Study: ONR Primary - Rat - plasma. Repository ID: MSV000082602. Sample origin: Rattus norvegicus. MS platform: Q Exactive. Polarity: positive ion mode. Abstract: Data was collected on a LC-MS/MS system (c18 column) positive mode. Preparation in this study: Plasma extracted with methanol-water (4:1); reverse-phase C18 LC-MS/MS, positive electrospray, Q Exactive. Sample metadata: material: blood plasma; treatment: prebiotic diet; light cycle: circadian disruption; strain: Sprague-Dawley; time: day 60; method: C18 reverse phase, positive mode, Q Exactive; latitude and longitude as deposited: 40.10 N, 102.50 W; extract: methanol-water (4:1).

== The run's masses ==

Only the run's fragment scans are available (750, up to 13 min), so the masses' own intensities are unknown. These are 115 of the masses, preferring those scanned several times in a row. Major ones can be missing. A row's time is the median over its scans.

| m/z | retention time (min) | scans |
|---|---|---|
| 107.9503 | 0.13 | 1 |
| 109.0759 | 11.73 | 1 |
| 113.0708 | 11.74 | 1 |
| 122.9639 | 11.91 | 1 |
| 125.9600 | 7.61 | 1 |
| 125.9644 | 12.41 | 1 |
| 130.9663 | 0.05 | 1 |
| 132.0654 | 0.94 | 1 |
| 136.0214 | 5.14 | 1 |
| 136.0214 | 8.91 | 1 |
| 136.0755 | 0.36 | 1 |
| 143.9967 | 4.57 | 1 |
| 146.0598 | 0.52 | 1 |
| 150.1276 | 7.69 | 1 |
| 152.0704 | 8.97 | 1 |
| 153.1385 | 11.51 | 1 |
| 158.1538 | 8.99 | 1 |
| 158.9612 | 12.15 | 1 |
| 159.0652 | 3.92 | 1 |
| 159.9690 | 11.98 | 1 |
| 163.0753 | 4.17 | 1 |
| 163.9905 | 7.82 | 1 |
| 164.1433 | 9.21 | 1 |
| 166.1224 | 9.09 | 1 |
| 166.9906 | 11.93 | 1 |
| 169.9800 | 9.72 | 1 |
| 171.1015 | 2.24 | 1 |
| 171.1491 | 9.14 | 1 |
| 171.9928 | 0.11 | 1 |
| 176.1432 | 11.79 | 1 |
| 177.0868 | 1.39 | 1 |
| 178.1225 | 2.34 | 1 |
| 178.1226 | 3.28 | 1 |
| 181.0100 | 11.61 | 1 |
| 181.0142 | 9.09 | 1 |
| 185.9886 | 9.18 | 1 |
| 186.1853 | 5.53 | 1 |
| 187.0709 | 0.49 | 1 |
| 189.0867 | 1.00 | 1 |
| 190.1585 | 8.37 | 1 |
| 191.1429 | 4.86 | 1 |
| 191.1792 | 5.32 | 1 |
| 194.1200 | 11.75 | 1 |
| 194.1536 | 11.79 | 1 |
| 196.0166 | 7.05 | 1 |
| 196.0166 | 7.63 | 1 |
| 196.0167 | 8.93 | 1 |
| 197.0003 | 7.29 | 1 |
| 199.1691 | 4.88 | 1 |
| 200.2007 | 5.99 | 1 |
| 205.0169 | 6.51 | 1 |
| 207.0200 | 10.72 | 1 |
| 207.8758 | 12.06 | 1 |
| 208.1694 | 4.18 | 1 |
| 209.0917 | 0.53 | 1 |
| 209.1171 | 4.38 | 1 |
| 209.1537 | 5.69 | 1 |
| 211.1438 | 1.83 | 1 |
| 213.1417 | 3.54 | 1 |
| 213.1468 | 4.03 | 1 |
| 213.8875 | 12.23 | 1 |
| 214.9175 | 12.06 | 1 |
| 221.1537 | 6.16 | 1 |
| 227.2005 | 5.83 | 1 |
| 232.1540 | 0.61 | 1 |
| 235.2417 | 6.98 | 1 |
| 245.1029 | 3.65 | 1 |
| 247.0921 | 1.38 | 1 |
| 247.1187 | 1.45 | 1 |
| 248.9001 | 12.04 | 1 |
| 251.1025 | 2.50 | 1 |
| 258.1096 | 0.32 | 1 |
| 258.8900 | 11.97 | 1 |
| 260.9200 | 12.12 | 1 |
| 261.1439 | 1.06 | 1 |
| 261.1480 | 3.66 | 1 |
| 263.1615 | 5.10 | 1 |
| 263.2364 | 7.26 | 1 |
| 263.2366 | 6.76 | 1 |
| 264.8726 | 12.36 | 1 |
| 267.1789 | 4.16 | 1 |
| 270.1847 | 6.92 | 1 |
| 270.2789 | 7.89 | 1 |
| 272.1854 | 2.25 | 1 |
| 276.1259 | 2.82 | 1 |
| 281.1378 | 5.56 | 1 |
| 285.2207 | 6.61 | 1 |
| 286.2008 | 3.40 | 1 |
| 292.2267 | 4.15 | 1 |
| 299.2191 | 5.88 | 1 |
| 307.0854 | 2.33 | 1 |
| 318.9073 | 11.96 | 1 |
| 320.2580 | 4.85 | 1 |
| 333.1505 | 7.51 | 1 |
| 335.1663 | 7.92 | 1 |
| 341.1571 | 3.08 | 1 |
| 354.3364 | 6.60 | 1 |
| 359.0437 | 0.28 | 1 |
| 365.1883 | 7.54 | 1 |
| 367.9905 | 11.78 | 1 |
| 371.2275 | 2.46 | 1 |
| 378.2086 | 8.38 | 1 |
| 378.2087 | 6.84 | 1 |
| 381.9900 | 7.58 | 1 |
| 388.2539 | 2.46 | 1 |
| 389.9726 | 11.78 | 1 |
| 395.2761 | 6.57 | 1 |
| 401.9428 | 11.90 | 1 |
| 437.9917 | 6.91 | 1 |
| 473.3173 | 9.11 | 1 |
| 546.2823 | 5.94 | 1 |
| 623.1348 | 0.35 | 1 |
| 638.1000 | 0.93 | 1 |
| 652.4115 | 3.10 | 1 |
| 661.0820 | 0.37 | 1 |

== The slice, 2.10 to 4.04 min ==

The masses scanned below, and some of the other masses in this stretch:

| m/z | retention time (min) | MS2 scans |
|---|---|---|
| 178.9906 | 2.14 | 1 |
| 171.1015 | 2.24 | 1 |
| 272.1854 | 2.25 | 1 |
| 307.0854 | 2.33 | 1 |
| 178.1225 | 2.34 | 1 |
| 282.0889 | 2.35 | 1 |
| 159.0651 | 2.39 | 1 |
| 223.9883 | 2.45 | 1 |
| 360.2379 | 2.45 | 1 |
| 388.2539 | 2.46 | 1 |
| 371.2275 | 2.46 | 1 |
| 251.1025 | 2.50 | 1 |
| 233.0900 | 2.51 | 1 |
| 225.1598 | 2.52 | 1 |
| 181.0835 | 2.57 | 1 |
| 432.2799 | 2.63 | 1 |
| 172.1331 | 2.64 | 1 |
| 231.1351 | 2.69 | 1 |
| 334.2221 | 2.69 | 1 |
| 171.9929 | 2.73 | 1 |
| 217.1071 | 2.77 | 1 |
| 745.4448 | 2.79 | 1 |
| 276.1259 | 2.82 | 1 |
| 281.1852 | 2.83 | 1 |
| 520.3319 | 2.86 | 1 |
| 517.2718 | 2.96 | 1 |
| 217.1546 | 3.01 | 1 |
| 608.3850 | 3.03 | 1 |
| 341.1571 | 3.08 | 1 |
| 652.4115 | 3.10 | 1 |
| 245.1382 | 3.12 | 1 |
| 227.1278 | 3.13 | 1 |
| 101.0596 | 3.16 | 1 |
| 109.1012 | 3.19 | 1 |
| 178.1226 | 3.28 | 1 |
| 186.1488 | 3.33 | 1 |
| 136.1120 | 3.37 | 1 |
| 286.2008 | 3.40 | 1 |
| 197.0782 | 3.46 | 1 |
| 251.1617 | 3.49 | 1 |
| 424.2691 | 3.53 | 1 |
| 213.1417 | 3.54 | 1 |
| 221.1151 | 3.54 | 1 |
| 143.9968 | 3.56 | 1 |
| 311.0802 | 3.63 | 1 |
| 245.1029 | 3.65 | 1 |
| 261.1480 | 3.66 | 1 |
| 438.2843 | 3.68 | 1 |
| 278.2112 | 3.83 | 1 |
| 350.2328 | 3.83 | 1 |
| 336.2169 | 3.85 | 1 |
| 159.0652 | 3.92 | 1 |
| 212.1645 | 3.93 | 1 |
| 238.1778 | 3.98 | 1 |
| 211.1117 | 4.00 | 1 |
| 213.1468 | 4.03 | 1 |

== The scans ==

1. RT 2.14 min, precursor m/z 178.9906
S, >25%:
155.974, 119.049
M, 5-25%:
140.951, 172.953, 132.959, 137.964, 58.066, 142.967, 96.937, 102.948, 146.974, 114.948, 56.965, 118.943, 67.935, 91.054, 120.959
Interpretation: Reads as inorganic or metal-containing ion.

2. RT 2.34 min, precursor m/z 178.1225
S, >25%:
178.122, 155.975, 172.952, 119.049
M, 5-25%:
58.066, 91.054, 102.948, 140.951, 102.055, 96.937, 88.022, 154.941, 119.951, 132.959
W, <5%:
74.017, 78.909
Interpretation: Ion formula C11H16NO+; adduct and structure open.

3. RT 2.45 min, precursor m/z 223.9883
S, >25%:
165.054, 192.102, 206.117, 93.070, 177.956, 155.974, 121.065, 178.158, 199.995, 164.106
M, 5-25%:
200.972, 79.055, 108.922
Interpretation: No confident formula. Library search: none.

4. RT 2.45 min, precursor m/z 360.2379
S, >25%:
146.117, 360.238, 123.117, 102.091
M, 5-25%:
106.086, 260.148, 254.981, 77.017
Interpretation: Ion formula C18H34NO6+; adduct and structure open. This scan alone may not settle the call.
Fragment ions:
m/z 102.091 C5H12NO+
m/z 106.086 C4H12NO2+
m/z 123.117 C9H15+
m/z 146.117 C7H16NO2+
m/z 260.148 C12H22NO5+ loss of C6H12O
m/z 360.238 precursor

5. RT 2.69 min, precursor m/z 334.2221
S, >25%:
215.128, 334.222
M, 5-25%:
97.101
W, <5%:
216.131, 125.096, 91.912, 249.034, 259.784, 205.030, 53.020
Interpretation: Tentative formulas, best first: C16H32NO6+, score 0.54. Assuming C16H32NO6+: fragments: 215.128 C11H19O4+, 97.101 C7H13+. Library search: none.

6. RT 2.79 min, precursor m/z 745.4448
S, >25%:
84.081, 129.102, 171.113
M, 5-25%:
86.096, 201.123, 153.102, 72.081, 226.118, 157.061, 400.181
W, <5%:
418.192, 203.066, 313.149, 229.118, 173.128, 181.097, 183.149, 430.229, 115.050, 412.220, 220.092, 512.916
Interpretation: Low-mass fragments fit 171.113 C8H15N2O2+, 157.061 C6H9N2O3+, 153.102 C8H13N2O+, 129.102 C6H13N2O+, 86.096 C5H12N+, 84.081 C5H10N+, 72.081 C4H10N+. Commonly read as 84.081 (lysine or pipecolate immonium), though other structures fit. No confident formula. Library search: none.

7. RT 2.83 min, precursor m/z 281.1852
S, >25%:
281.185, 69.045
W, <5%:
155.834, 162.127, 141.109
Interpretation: Best ion formula, uncertain: C15H25N2O3+.
Fragment ions:
m/z 69.045 C3H5N2+
m/z 162.127 C11H16N+ loss of C4H9NO3
m/z 281.185 precursor

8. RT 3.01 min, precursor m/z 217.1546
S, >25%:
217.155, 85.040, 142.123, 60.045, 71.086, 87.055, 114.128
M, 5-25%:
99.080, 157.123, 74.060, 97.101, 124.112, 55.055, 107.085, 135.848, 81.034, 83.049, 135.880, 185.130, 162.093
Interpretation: Ion C10H21N2O3+, likely [M+H]+ of C10H20N2O3; structure open.
Fragment ions:
m/z 55.055 C4H7+ loss of C6H14N2O3
m/z 60.045 C2H6NO+ loss of C8H15NO2
m/z 71.086 C5H11+ loss of C5H10N2O3
m/z 74.060 C3H8NO+ loss of C7H13NO2
m/z 81.034 C5H5O+
m/z 83.049 C5H7O+ loss of C5H14N2O2
m/z 85.040 C3H5N2O+ loss of C7H16O2
m/z 87.055 C3H7N2O+ loss of C7H14O2
m/z 97.101 C7H13+ loss of C3H8N2O3
m/z 99.080 C6H11O+ loss of C4H10N2O2
m/z 107.085 C8H11+
m/z 114.128 C7H16N+ loss of C3H5NO3
m/z 124.112 C8H14N+ loss of C2H7NO3
m/z 142.123 C8H16NO+ loss of C2H5NO2
m/z 157.123 C9H17O2+ loss of CH4N2O
m/z 217.155 precursor

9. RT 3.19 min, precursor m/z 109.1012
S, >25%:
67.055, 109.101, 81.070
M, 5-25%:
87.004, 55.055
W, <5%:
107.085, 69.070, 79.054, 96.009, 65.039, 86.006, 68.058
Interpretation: Ion formula C8H13+; adduct and structure open.
Fragment ions:
m/z 55.055 C4H7+ loss of C4H6
m/z 67.055 C5H7+ loss of C3H6
m/z 69.070 C5H9+ loss of C3H4
m/z 81.070 C6H9+ loss of C2H4
m/z 109.101 precursor

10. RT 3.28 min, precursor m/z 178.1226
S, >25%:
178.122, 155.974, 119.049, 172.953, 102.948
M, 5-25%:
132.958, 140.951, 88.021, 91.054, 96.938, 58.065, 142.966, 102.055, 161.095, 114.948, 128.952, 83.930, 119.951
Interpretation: Ion formula C11H16NO+; adduct and structure open. This scan alone may not settle the call.

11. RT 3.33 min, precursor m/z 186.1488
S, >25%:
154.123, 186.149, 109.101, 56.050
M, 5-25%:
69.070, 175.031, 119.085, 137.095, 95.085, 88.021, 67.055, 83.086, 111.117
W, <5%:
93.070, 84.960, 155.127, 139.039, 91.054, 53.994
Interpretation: Ion C10H20NO2+, likely [M+H]+ of C10H19NO2; structure open.
Fragment ions:
m/z 56.050 C3H6N+ loss of C7H14O2
m/z 67.055 C5H7+ loss of C5H13NO2
m/z 69.070 C5H9+ loss of C5H11NO2
m/z 83.086 C6H11+ loss of C4H9NO2
m/z 93.070 C7H9+
m/z 95.085 C7H11+ loss of C3H9NO2
m/z 109.101 C8H13+ loss of C2H7NO2
m/z 111.117 C8H15+ loss of C2H5NO2
m/z 119.085 C9H11+
m/z 137.095 C9H13O+
m/z 154.123 C9H16NO+ loss of CH4O
m/z 186.149 precursor
Possible structures for C10H19NO2 [M+H]+ (probability):
0.50 methyl 2-[1-(aminomethyl)cyclohexyl]acetate, COC(=O)CC1(CN)CCCCC1
0.50 something else

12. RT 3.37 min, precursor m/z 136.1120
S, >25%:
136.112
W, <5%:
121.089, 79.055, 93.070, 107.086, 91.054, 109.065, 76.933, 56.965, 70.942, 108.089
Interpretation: Ion formula C9H14N+; adduct and structure open.
Fragment ions:
m/z 79.055 C6H7+ loss of C3H7N
m/z 91.054 C7H7+ loss of C2H7N
m/z 93.070 C7H9+ loss of C2H5N
m/z 107.086 C8H11+ loss of CH3N
m/z 121.089 C8H11N+•
m/z 136.112 precursor

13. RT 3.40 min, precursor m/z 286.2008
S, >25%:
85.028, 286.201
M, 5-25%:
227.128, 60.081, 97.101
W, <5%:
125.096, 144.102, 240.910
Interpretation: Ion formula C15H28NO4+; adduct and structure open. Likely class: Fatty Acyls.
Fragment ions:
m/z 60.081 C3H10N+
m/z 85.028 C4H5O2+
m/z 97.101 C7H13+ loss of C8H15NO4
m/z 227.128 C12H19O4+ loss of C3H9N
m/z 286.201 precursor

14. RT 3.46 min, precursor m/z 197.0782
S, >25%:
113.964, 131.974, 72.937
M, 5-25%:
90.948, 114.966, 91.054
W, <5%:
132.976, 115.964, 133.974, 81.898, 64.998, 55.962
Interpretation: Reads as inorganic or metal-containing ion.

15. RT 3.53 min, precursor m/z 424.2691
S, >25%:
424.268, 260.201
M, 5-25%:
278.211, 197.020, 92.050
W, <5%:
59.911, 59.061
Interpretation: Best ion formula, uncertain: C23H38NO6+.
Fragment ions:
m/z 92.050 C6H6N+
m/z 260.201 C17H26NO+ loss of C6H12O5
m/z 278.211 C17H28NO2+ loss of C6H10O4
m/z 424.268 precursor

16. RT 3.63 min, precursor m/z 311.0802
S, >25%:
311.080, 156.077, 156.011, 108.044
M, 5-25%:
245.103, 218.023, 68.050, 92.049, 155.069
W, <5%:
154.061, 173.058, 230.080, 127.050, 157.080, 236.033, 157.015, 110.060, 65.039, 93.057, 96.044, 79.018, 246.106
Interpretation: C12H14N4O4S, seen as [M+H]+. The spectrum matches Sulfadimethoxine, COc1cc(NS(=O)(=O)c2ccc(N)cc2)nc(OC)n1 (MSI level 2). Compound class: Benzenoids / Benzene and substituted derivatives.
Fragment ions:
m/z 65.039 C5H5+
m/z 92.049 C6H6N+ (*c1ccc(N)cc1)
m/z 108.044 C6H6NO+
m/z 110.060 C6H8NO+
m/z 127.050 C5H7N2O2+ loss of C7H8N2O2S
m/z 154.061 C6H8N3O2+ (*Nc1cc(OC)nc(OC)n1)
m/z 156.011 C6H6NO2S+ (*S(=O)(=O)c1ccc(N)cc1)
m/z 156.077 C6H10N3O2+ (*Nc1cc(OC)nc(OC)n1)
m/z 218.023 C6H8N3O4S+ (*S(=O)(=O)Nc1cc(OC)nc(OC)n1)
m/z 245.103 C12H13N4O2+ loss of H2O2S
m/z 311.080 precursor

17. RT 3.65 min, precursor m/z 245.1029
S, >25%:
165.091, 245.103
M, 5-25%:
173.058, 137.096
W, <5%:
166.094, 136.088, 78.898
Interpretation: Level 4: C12H13N4O2+.

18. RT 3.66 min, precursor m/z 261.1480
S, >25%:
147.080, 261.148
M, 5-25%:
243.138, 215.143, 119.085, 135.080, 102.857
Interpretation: Ion formula C16H21O3+; adduct and structure open.
Fragment ions:
m/z 119.085 C9H11+ loss of C7H10O3
m/z 135.080 C9H11O+ loss of C7H10O2
m/z 147.080 C10H11O+ loss of C6H10O2
m/z 215.143 C15H19O+ loss of CH2O2
m/z 243.138 C16H19O2+ loss of H2O
m/z 261.148 precursor

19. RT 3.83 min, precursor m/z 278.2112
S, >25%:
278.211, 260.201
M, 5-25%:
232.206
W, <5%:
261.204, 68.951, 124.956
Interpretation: Ion C17H28NO2+, likely [M+H]+ of C17H27NO2; structure open.
Fragment ions:
m/z 232.206 C16H26N+ loss of CH2O2
m/z 260.201 C17H26NO+ loss of H2O
m/z 278.211 precursor

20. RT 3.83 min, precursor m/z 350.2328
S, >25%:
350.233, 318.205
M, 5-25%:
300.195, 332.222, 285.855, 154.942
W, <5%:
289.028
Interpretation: Ion C20H32NO4+, likely [M+H]+ of C20H31NO4; structure open.
Fragment ions:
m/z 300.195 C19H26NO2+
m/z 318.205 C19H28NO3+ loss of CH4O
m/z 332.222 C20H30NO3+ loss of H2O
m/z 350.233 precursor

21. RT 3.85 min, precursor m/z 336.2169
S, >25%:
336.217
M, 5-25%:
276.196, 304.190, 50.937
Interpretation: Best ion formula, uncertain: C19H30NO4+.
Fragment ions:
m/z 276.196 C17H26NO2+ loss of C2H4O2
m/z 304.190 C18H26NO3+ loss of CH4O
m/z 336.217 precursor

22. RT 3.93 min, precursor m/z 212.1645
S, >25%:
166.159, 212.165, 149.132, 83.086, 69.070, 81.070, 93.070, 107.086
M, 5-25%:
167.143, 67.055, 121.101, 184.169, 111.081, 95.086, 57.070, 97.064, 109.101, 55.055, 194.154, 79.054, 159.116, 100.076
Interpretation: Level 3: related to the [M+H-H2O]+ ion of Dodecanedioic acid, O=C(O)CCCCCCCCCCC(=O)O, with +HN -O (-0.9840 Da). (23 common, 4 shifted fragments) Ion formula C12H22NO2+. The formula is firmer than the structure.
Fragment ions:
m/z 55.055 C4H7+ loss of C8H15NO2
m/z 57.070 C4H9+ loss of C8H13NO2
m/z 67.055 C5H7+ loss of C7H15NO2
m/z 69.070 C5H9+ loss of C7H13NO2
m/z 79.054 C6H7+ loss of C6H15NO2
m/z 81.070 C6H9+ loss of C6H13NO2
m/z 83.086 C6H11+ loss of C6H11NO2
m/z 93.070 C7H9+ loss of C5H13NO2
m/z 95.086 C7H11+ loss of C5H11NO2
m/z 97.064 C6H9O+ loss of C6H13NO
m/z 107.086 C8H11+ loss of C4H11NO2
m/z 109.101 C8H13+ loss of C4H9NO2
m/z 111.081 C7H11O+ loss of C5H11NO
m/z 121.101 C9H13+ loss of C3H9NO2
m/z 149.132 C11H17+ loss of CH5NO2
m/z 159.116 C12H15+ loss of 2 H2O + NH3
m/z 166.159 C11H20N+ loss of CH2O2
m/z 167.143 C11H19O+ loss of CH3NO
m/z 212.165 precursor

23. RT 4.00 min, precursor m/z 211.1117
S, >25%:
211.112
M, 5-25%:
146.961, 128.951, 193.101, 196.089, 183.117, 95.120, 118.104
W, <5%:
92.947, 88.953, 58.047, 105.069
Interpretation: Ion formula C15H15O+; adduct and structure open. This scan alone may not settle the call.

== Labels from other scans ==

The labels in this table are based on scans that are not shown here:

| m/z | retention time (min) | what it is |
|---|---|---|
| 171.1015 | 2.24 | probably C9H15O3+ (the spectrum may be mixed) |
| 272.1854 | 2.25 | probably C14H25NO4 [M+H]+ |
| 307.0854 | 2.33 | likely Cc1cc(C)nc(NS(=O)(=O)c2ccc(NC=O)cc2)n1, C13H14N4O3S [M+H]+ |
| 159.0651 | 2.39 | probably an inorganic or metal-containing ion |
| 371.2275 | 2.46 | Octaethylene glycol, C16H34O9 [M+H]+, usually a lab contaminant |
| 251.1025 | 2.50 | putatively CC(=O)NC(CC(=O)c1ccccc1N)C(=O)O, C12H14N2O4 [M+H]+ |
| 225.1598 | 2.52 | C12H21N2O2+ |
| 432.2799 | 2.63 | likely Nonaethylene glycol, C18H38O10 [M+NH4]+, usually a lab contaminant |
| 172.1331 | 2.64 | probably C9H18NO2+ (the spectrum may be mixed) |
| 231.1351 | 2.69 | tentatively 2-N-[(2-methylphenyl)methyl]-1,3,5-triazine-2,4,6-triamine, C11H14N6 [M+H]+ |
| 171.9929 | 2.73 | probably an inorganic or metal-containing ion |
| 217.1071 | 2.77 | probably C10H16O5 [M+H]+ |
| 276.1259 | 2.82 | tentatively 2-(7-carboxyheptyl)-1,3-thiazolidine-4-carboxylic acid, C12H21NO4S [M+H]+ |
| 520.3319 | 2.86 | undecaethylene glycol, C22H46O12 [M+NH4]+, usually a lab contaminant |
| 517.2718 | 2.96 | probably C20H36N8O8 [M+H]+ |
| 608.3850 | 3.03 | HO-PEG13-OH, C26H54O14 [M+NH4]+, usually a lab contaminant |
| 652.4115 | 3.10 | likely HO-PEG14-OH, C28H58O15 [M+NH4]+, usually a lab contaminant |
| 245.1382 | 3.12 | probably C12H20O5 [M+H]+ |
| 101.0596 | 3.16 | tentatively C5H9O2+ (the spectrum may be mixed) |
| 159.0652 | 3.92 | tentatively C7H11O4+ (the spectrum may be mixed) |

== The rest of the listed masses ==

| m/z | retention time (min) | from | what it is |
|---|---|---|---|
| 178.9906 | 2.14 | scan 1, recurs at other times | probably an inorganic or metal-containing ion (perhaps background, or a peak's tail) |
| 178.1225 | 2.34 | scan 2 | probably C11H16NO+ |
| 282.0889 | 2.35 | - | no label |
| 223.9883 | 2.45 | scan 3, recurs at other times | no label (perhaps background, or a peak's tail) |
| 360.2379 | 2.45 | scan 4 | probably C18H34NO6+ |
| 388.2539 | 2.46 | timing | probably [M+NH4]+ of the molecule that gives 371.2275 (Octaethylene glycol), usually a lab contaminant |
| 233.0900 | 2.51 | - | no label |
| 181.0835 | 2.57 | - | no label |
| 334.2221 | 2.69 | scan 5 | no label |
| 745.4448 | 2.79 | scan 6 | no label |
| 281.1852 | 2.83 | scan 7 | tentatively C15H25N2O3+ |
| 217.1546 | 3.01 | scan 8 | probably C10H20N2O3 [M+H]+ |
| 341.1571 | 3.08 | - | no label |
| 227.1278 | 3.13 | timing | probably [M+H-H2O]+ of the molecule that gives 245.1382 (C12H20O5) |
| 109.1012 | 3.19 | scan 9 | C8H13+ |
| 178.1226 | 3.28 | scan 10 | probably C11H16NO+ |
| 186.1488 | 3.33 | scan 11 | probably C10H19NO2 [M+H]+ |
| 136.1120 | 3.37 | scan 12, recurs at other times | C9H14N+ (perhaps background, or a peak's tail) |
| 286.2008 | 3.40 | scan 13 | C15H28NO4+ |
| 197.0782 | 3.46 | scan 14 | probably an inorganic or metal-containing ion |
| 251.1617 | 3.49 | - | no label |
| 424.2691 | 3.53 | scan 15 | tentatively C23H38NO6+ |
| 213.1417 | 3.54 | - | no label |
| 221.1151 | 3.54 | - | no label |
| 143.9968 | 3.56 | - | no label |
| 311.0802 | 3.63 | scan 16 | putatively Sulfadimethoxine, C12H14N4O4S [M+H]+, often an added standard |
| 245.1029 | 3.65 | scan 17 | C12H13N4O2+ |
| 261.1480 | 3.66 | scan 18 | C16H21O3+ |
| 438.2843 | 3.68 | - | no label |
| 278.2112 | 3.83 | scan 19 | probably C17H27NO2 [M+H]+ |
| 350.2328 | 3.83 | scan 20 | probably C20H31NO4 [M+H]+ |
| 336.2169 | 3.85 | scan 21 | tentatively C19H30NO4+ |
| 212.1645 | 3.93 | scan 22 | C12H22NO2+ |
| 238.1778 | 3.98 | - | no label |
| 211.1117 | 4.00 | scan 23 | probably C15H15O+ |
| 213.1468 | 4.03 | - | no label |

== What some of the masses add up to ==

- At 2.46 min, 2 masses probably come from one molecule, Octaethylene glycol (C16H34O9), usually a lab contaminant: 371.2275 [M+H]+ and 388.2539 [M+NH4]+.
- At 3.12 min, 2 masses probably come from one molecule, C12H20O5: 245.1382 [M+H]+ and 227.1278 [M+H-H2O]+.